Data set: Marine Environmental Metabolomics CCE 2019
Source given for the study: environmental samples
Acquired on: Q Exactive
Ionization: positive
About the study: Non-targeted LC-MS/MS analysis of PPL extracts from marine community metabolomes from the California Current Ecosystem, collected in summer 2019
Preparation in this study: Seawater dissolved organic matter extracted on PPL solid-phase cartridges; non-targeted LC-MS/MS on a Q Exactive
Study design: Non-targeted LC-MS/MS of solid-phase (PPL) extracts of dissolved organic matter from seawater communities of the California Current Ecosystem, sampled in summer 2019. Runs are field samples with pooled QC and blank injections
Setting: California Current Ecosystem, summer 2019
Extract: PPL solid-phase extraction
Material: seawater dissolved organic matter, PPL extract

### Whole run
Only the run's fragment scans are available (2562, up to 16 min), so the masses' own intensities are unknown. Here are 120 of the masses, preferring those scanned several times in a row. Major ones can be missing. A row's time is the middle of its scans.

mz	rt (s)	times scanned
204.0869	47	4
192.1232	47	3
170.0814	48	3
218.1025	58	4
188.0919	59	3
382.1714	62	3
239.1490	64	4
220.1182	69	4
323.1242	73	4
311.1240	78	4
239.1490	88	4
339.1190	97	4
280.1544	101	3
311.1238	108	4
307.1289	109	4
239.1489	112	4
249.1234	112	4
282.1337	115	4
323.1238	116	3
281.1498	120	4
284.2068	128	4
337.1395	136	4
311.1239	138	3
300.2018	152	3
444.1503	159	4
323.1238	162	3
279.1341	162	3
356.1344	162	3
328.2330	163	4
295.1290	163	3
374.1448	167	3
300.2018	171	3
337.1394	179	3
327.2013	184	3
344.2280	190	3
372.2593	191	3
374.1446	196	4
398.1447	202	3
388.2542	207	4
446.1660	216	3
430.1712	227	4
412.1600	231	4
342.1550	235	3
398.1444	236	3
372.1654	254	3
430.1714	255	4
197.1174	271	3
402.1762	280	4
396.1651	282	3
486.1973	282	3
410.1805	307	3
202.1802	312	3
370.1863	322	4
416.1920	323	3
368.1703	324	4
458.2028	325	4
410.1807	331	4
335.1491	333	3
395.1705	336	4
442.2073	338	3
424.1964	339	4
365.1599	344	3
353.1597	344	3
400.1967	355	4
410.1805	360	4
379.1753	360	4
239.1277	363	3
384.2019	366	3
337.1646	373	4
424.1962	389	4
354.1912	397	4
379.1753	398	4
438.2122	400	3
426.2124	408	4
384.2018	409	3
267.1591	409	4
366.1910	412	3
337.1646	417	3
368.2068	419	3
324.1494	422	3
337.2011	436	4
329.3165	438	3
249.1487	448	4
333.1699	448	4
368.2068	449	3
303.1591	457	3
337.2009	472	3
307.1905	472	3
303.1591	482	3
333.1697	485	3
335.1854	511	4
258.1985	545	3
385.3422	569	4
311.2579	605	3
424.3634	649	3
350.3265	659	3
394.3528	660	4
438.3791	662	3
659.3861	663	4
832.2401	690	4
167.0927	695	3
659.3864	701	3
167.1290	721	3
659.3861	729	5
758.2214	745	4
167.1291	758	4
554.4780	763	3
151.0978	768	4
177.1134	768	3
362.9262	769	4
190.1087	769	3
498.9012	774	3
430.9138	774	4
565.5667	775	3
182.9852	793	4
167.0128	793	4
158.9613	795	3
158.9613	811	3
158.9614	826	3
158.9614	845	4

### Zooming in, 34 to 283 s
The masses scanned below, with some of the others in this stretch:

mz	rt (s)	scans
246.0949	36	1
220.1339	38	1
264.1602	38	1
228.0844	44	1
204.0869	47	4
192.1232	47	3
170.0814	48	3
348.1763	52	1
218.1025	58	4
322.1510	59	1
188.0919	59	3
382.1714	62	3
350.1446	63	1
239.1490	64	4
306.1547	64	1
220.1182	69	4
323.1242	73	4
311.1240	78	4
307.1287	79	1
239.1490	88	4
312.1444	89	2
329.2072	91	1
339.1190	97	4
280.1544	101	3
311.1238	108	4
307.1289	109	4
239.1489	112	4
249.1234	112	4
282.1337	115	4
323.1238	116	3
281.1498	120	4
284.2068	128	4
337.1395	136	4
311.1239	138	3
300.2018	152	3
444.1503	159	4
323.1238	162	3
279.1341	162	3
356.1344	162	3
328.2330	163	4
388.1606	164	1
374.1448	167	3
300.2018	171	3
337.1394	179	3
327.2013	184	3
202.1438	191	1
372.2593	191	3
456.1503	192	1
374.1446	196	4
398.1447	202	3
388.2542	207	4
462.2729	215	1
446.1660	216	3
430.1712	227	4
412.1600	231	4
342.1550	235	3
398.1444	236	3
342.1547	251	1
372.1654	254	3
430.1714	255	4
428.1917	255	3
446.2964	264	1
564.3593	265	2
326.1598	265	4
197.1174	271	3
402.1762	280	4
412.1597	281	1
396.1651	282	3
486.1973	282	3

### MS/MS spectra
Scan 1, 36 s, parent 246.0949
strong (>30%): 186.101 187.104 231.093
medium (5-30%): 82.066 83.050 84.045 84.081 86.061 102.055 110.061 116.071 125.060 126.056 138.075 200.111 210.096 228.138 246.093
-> Ion formula C8H17NNaO6+; adduct and structure open. Another ion of the same compound would help confirm this.

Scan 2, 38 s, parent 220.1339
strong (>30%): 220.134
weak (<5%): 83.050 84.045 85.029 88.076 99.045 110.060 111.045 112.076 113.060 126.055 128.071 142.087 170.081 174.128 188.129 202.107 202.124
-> Ion C13H18NO2+, likely [M+H]+ of C13H17NO2; structure open. Estimated probability 0.76.
Peak assignments:
  m/z 83.050 C5H7O+
  m/z 84.045 C4H6NO+
  m/z 85.029 C4H5O2+
  m/z 88.076 C4H10NO+
  m/z 99.045 C5H7O2+
  m/z 110.060 C6H8NO+
  m/z 111.045 C6H7O2+
  m/z 112.076 C6H10NO+
  m/z 113.060 C6H9O2+
  m/z 126.055 C6H8NO2+ (C7H10 lost)
  m/z 128.071 C6H10NO2+ (C7H8 lost)
  m/z 142.087 C7H12NO2+ (C6H6 lost)
  m/z 174.128 C12H16N+ (CH2O2 lost)
  m/z 202.124 C13H16NO+ (H2O lost)
  m/z 220.134 precursor

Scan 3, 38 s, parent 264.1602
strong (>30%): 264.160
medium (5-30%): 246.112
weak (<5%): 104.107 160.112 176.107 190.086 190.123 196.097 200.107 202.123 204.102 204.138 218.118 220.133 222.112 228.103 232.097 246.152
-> Ion formula C15H22NO3+; adduct and structure open. Estimated probability 0.95.
Peak assignments:
  m/z 104.107 C5H14NO+
  m/z 160.112 C11H14N+
  m/z 176.107 C11H14NO+ (C4H8O2 lost)
  m/z 190.086 C11H12NO2+ (C4H10O lost)
  m/z 190.123 C12H16NO+ (C3H6O2 lost)
  m/z 200.107 C13H14NO+
  m/z 202.123 C13H16NO+ (C2H6O2 lost)
  m/z 204.102 C12H14NO2+ (C3H8O lost)
  m/z 204.138 C13H18NO+ (C2H4O2 lost)
  m/z 218.118 C13H16NO2+ (C2H6O lost)
  m/z 264.160 precursor

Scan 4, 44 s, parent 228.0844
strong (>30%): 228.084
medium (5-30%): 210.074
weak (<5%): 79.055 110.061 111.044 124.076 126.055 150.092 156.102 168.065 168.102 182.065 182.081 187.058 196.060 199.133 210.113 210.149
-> Ion C8H15NNaO5+, likely [M+Na]+ of C8H15NO5; structure open. Estimated probability 0.89.
Peak assignments:
  m/z 79.055 C6H7+
  m/z 110.061 C6H8NO+
  m/z 111.044 C6H7O2+
  m/z 124.076 C7H10NO+
  m/z 126.055 C6H8NO2+
  m/z 168.065 C8H10NO3+
  m/z 187.058 C6H12NaO5+ (C2H3N lost)
  m/z 210.074 C8H13NNaO4+ (H2O lost)
  m/z 228.084 precursor

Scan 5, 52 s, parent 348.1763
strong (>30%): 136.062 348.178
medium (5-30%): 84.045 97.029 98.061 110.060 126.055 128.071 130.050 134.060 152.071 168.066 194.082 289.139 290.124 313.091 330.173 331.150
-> Best ion formula, uncertain: C14H26N3O7+. A better scan would help confirm this.

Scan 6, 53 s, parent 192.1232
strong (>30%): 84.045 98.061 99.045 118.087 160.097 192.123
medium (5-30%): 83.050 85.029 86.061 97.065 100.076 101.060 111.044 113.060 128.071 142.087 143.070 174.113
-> Ion C8H18NO4+, likely [M+H]+ of C8H17NO4; structure open. Estimated probability 0.89. Likely class: Organooxygen compounds.
Peak assignments:
  m/z 83.050 C5H7O+
  m/z 84.045 C4H6NO+
  m/z 85.029 C4H5O2+
  m/z 86.061 C4H8NO+
  m/z 97.065 C6H9O+
  m/z 98.061 C5H8NO+
  m/z 99.045 C5H7O2+
  m/z 100.076 C5H10NO+ (C3H8O3 lost)
  m/z 101.060 C5H9O2+ (C3H9NO2 lost)
  m/z 111.044 C6H7O2+
  m/z 113.060 C6H9O2+
  m/z 118.087 C5H12NO2+ (C3H6O2 lost)
  m/z 128.071 C6H10NO2+
  m/z 142.087 C7H12NO2+
  m/z 143.070 C7H11O3+
  m/z 160.097 C7H14NO3+ (CH4O lost)
  m/z 174.113 C8H16NO3+ (H2O lost)
  m/z 192.123 precursor

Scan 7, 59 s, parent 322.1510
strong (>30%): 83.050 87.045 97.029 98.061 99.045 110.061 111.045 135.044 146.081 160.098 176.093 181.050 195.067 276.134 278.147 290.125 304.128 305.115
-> Ion C13H24NO8+, likely [M+H]+ of C13H23NO8; structure open. Estimated probability 0.83.
Peak assignments:
  m/z 83.050 C5H7O+
  m/z 87.045 C4H7O2+
  m/z 97.029 C5H5O2+
  m/z 98.061 C5H8NO+
  m/z 99.045 C5H7O2+
  m/z 110.061 C6H8NO+
  m/z 111.045 C6H7O2+
  m/z 135.044 C8H7O2+
  m/z 146.081 C6H12NO3+
  m/z 160.098 C7H14NO3+
  m/z 176.093 C7H14NO4+
  m/z 195.067 C10H11O4+
  m/z 290.125 C12H20NO7+ (CH4O lost)

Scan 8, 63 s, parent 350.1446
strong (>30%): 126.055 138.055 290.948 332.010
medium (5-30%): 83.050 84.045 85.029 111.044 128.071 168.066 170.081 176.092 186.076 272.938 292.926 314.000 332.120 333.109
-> Best ion formula, uncertain: C14H24NO9+.

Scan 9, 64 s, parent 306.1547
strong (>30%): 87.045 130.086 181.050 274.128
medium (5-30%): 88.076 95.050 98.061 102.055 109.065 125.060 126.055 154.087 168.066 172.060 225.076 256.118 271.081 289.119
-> Best ion formula, uncertain: C13H24NO7+. A better scan would help confirm this. Estimated probability 0.83.
Peak assignments:
  m/z 87.045 C4H7O2+
  m/z 88.076 C4H10NO+
  m/z 95.050 C6H7O+
  m/z 98.061 C5H8NO+
  m/z 102.055 C4H8NO2+
  m/z 109.065 C7H9O+
  m/z 125.060 C7H9O2+
  m/z 126.055 C6H8NO2+
  m/z 130.086 C6H12NO2+
  m/z 154.087 C8H12NO2+
  m/z 168.066 C8H10NO3+
  m/z 172.060 C7H10NO4+
  m/z 225.076 C11H13O5+
  m/z 256.118 C12H18NO5+
Ranked candidates for C13H23NO7 [M+H]+:
  CC(=O)NC1C(OCCCCC=O)OC(CO)C(O)C1O: 0.13
  COCC1OC(OC)C(NC(C)=O)C(OC(C)=O)C1OC: 0.06
  CC(=O)NC1C(OCCCC2CO2)OC(CO)C(O)C1O: 0.05
  CCCCC(=O)OC1C(O)C(CO)OC(O)C1NC(C)=O: 0.04
  none of these: 0.72

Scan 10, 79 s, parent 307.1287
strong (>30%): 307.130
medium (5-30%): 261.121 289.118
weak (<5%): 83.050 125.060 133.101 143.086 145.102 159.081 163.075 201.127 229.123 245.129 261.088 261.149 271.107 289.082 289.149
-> Best ion formula, uncertain: C15H19N2O5+.

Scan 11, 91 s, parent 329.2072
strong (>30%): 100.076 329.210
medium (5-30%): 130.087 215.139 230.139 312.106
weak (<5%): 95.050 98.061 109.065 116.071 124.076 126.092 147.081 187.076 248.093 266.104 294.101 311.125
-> Ion C16H29N2O5+, likely [M+H]+ of C16H28N2O5; structure open. Estimated probability 0.75.
Peak assignments:
  m/z 100.076 C5H10NO+
  m/z 130.087 C6H12NO2+
  m/z 215.139 C10H19N2O3+
  m/z 230.139 C11H20NO4+ (C5H9NO lost)
  m/z 329.210 precursor

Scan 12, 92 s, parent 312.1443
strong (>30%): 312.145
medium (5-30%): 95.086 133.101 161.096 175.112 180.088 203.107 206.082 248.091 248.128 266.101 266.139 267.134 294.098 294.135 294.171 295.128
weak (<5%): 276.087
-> Ion C15H22NO6+, likely [M+H]+ of C15H21NO6; structure open. Estimated probability 0.94.
Peak assignments:
  m/z 95.086 C7H11+
  m/z 161.096 C11H13O+
  m/z 175.112 C12H15O+
  m/z 203.107 C13H15O2+
  m/z 206.082 C11H12NO3+
  m/z 294.135 C15H20NO5+ (H2O lost)
  m/z 312.145 precursor
Ranked candidates for C15H21NO6 [M+H]+:
  Domoic acid, CC(=CC=CC(C)C(=O)O)C1CNC(C(=O)O)C1CC(=O)O: 0.11
  none of these: 0.89

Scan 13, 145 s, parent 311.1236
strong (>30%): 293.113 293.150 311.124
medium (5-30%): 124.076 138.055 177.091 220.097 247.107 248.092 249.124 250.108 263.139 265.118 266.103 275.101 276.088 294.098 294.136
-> Tentatively NC(=O)CCC(NC(Cc1ccc(O)cc1)C(=O)O)C(=O)O or a related isomer (C14H18N2O6, [M+H]+). Estimated probability 0.55. Likely class: Carboxylic acids and derivatives.
Peak assignments:
  m/z 124.076 C7H10NO+
  m/z 138.055 C7H8NO2+
  m/z 177.091 C11H13O2+
  m/z 220.097 C12H14NO3+ (C2H5NO3 lost)
  m/z 249.124 C13H17N2O3+ (CH2O3 lost)
  m/z 250.108 C13H16NO4+ (CH3NO2 lost)
  m/z 266.103 C13H16NO5+ (CH3NO lost)
  m/z 276.088 C14H14NO5+ (H2O + NH3 lost)
  m/z 293.113 C14H17N2O5+ (H2O lost)
  m/z 294.098 C14H16NO6+ (NH3 lost)
  m/z 311.124 precursor
Ranked candidates for C14H18N2O6 [M+H]+:
  NC(=O)CCC(NC(Cc1ccc(O)cc1)C(=O)O)C(=O)O: 0.17
  none of these: 0.83

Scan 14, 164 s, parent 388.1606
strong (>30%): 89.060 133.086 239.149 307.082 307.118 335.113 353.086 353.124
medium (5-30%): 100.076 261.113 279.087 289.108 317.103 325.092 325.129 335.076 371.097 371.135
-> Ion formula C17H26NO9+; adduct and structure open. Estimated probability 1.00.
Peak assignments:
  m/z 89.060 C4H9O2+
  m/z 261.113 C15H17O4+
  m/z 279.087 C14H15O6+
  m/z 289.108 C16H17O5+
  m/z 307.082 C15H15O7+
  m/z 307.118 C16H19O6+
  m/z 317.103 C17H17O6+
  m/z 325.092 C15H17O8+
  m/z 325.129 C16H21O7+ (CH5NO2 lost)
  m/z 335.113 C17H19O7+ (2 H2O + NH3 lost)
  m/z 353.124 C17H21O8+ (H2O + NH3 lost)
  m/z 371.135 C17H23O9+ (NH3 lost)

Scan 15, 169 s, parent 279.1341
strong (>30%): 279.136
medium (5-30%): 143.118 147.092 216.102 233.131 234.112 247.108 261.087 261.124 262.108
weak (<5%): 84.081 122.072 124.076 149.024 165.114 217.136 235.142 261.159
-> Ion C14H19N2O4+, likely [M+H]+ of C14H18N2O4; structure open. Estimated probability 0.77.
Peak assignments:
  m/z 84.081 C5H10N+
  m/z 124.076 C7H10NO+
  m/z 143.118 C7H15N2O+
  m/z 147.092 C9H11N2+
  m/z 149.024 C8H5O3+
  m/z 216.102 C13H14NO2+ (CH5NO2 lost)
  m/z 247.108 C13H15N2O3+ (CH4O lost)
  m/z 261.124 C14H17N2O3+ (H2O lost)
  m/z 262.108 C14H16NO4+ (NH3 lost)
  m/z 279.136 precursor

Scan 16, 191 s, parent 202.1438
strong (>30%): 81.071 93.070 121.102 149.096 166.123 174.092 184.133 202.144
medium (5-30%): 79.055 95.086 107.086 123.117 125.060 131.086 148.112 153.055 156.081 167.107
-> Ion C10H20NO3+, likely [M+H]+ of C10H19NO3; structure open. Estimated probability 0.77.
Peak assignments:
  m/z 79.055 C6H7+
  m/z 81.071 C6H9+
  m/z 93.070 C7H9+
  m/z 95.086 C7H11+
  m/z 107.086 C8H11+
  m/z 123.117 C9H15+ (CH5NO3 lost)
  m/z 125.060 C7H9O2+
  m/z 131.086 C10H11+
  m/z 148.112 C10H14N+ (3 H2O lost)
  m/z 149.096 C10H13O+ (2 H2O + NH3 lost)
  m/z 166.123 C10H16NO+ (2 H2O lost)
  m/z 167.107 C10H15O2+ (H2O + NH3 lost)
  m/z 184.133 C10H18NO2+ (H2O lost)
  m/z 202.144 precursor

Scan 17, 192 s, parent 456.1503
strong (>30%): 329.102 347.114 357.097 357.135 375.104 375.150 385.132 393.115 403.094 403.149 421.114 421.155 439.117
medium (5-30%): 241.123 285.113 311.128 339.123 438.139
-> Best ion formula, uncertain: C20H26NO11+. Estimated probability 0.53.
Peak assignments:
  m/z 241.123 C16H17O2+
  m/z 285.113 C17H17O4+
  m/z 311.128 C19H19O4+
  m/z 329.102 C18H17O6+
  m/z 347.114 C18H19O7+
  m/z 403.149 C17H25NO10+•
  m/z 421.114 C20H21O10+ (H2O + NH3 lost)

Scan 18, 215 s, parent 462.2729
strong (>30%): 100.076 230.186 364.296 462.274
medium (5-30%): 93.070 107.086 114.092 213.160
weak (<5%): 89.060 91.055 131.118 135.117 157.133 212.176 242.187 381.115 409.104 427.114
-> Small ions: 114.092 C6H12NO+, 107.086 C8H11+, 100.076 C5H10NO+, 93.070 C7H9+.

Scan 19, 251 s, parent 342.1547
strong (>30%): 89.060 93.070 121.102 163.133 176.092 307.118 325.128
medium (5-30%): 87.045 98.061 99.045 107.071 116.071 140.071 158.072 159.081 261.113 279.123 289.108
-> Ion formula C16H24NO7+; adduct and structure open. Estimated probability 1.00.
Peak assignments:
  m/z 87.045 C4H7O2+
  m/z 89.060 C4H9O2+
  m/z 93.070 C7H9+
  m/z 99.045 C5H7O2+
  m/z 107.071 C4H11O3+
  m/z 158.072 C11H10O+•
  m/z 159.081 C11H11O+
  m/z 163.133 C8H19O3+
  m/z 176.092 C7H14NO4+
  m/z 261.113 C15H17O4+
  m/z 279.123 C15H19O5+ (CH5NO2 lost)
  m/z 289.108 C16H17O5+ (2 H2O + NH3 lost)
  m/z 307.118 C16H19O6+ (H2O + NH3 lost)

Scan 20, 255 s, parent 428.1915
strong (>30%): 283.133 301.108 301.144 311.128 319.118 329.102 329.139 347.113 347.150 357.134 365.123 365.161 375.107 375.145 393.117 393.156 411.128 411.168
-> Ion formula C20H30NO9+; adduct and structure open. Estimated probability 1.00.
Peak assignments:
  m/z 283.133 C18H19O3+
  m/z 301.108 C17H17O5+
  m/z 301.144 C18H21O4+
  m/z 311.128 C19H19O4+
  m/z 319.118 C17H19O6+
  m/z 329.102 C18H17O6+
  m/z 329.139 C19H21O5+
  m/z 347.113 C18H19O7+
  m/z 347.150 C19H23O6+
  m/z 357.134 C20H21O6+
  m/z 365.123 C18H21O8+
  m/z 365.161 C19H25O7+ (CH5NO2 lost)
  m/z 375.145 C20H23O7+ (2 H2O + NH3 lost)
  m/z 393.156 C20H25O8+ (H2O + NH3 lost)

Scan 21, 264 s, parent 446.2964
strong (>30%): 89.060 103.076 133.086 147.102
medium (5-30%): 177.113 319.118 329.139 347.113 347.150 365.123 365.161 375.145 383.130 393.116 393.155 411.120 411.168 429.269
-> Ion C19H44NO10+, likely [M+NH4]+ of C19H40O10; structure open. Estimated probability 0.98.
Peak assignments:
  m/z 89.060 C4H9O2+
  m/z 103.076 C5H11O2+
  m/z 147.102 C7H15O3+
  m/z 177.113 C8H17O4+
Ranked candidates for C19H40O10 [M+NH4]+:
  nonaethylene glycol monomethyl ether, COCCOCCOCCOCCOCCOCCOCCOCCOCCO: 0.25
  none of these: 0.75

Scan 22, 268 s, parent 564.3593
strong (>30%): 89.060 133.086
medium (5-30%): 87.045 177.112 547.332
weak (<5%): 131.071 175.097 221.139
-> Level 2: dodecaethylene glycol | C24H50O13 | [M+NH4]+ | OCCOCCOCCOCCOCCOCCOCCOCCOCCOCCOCCOCCO A positional isomer or stereoisomer could give the same spectrum. (Organic oxygen compounds / Organooxygen compounds).
Peak assignments:
  m/z 87.045 C4H7O2+
  m/z 89.060 C4H9O2+ from *CCOCCO
  m/z 131.071 C6H11O3+
  m/z 175.097 C8H15O4+
  m/z 177.112 C8H17O4+ from *CCOCCOCCOCCO
  m/z 221.139 C10H21O5+ from *CCOCCOCCOCCOCCO

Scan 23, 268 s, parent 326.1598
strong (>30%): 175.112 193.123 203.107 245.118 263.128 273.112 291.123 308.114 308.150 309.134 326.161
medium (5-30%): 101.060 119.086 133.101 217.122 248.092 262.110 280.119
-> Ion formula C16H24NO6+; adduct and structure open. Estimated probability 1.00.
Peak assignments:
  m/z 101.060 C5H9O2+
  m/z 119.086 C9H11+
  m/z 175.112 C12H15O+
  m/z 193.123 C12H17O2+
  m/z 203.107 C13H15O2+
  m/z 217.122 C14H17O2+
  m/z 245.118 C15H17O3+
  m/z 273.112 C16H17O4+ (2 H2O + NH3 lost)
  m/z 280.119 C14H18NO5+ (C2H6O lost)
  m/z 291.123 C16H19O5+ (H2O + NH3 lost)
  m/z 308.150 C16H22NO5+ (H2O lost)
  m/z 309.134 C16H21O6+ (NH3 lost)
  m/z 326.161 precursor

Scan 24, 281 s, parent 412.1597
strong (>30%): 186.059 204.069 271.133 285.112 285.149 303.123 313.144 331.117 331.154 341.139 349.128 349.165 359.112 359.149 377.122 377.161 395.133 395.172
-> Ion C19H26NO9+, likely [M+NH4]+ of C19H22O9; structure open.

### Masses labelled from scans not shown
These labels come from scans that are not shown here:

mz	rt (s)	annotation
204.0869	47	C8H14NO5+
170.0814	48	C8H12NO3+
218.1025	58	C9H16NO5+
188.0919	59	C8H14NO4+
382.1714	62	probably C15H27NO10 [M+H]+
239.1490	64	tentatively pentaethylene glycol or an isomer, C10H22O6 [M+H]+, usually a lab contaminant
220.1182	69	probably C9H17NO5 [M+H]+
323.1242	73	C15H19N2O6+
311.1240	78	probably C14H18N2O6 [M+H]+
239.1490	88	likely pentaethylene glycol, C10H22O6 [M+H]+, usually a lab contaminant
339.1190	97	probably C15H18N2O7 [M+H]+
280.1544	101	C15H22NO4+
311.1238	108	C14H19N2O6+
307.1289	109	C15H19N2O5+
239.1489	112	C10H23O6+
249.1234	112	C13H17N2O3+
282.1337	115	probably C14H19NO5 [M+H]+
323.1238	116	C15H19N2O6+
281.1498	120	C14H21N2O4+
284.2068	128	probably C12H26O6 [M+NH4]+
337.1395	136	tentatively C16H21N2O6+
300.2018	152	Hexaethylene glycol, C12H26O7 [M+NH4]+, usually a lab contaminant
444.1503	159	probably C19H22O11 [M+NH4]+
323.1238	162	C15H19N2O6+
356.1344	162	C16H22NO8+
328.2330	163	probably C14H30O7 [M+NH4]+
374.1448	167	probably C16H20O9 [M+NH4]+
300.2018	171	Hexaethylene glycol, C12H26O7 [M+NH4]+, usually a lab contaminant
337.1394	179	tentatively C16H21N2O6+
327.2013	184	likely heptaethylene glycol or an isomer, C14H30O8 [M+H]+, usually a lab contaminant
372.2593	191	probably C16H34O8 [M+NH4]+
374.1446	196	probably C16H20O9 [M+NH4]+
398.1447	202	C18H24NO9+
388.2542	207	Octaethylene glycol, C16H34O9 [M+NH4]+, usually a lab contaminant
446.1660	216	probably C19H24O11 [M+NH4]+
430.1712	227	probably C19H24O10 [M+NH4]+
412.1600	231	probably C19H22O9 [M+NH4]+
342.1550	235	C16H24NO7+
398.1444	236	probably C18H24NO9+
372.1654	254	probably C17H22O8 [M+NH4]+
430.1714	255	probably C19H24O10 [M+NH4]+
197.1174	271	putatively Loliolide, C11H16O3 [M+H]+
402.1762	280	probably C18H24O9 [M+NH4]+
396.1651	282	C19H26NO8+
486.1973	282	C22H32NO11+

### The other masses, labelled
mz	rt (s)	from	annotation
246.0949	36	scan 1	probably C8H17NNaO6+
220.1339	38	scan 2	probably C13H17NO2 [M+H]+
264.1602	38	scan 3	C15H22NO3+
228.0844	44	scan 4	probably C8H15NO5 [M+Na]+
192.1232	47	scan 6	probably C8H17NO4 [M+H]+
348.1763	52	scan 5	tentatively C14H26N3O7+
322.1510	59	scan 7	probably C13H23NO8 [M+H]+
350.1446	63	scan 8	tentatively C14H24NO9+
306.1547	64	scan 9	tentatively C13H24NO7+
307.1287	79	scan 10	tentatively C15H19N2O5+
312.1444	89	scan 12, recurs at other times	probably C15H21NO6 [M+H]+ (perhaps background, or a peak's tail)
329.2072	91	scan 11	probably C16H28N2O5 [M+H]+
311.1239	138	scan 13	tentatively NC(=O)CCC(NC(Cc1ccc(O)cc1)C(=O)O)C(=O)O or an isomer, C14H18N2O6 [M+H]+
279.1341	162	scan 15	probably C14H18N2O4 [M+H]+
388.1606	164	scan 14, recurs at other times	C17H26NO9+ (perhaps background, or a peak's tail)
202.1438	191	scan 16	probably C10H19NO3 [M+H]+
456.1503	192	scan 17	tentatively C20H26NO11+
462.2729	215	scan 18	unknown
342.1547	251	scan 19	C16H24NO7+
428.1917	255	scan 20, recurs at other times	C20H30NO9+ (perhaps background, or a peak's tail)
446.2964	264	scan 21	probably C19H40O10 [M+NH4]+, in a PEG-type series, so probably a contaminant
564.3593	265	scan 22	putatively dodecaethylene glycol, C24H50O13 [M+NH4]+, usually a lab contaminant
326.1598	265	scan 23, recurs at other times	C16H24NO6+ (perhaps background, or a peak's tail)
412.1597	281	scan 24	probably C19H22O9 [M+NH4]+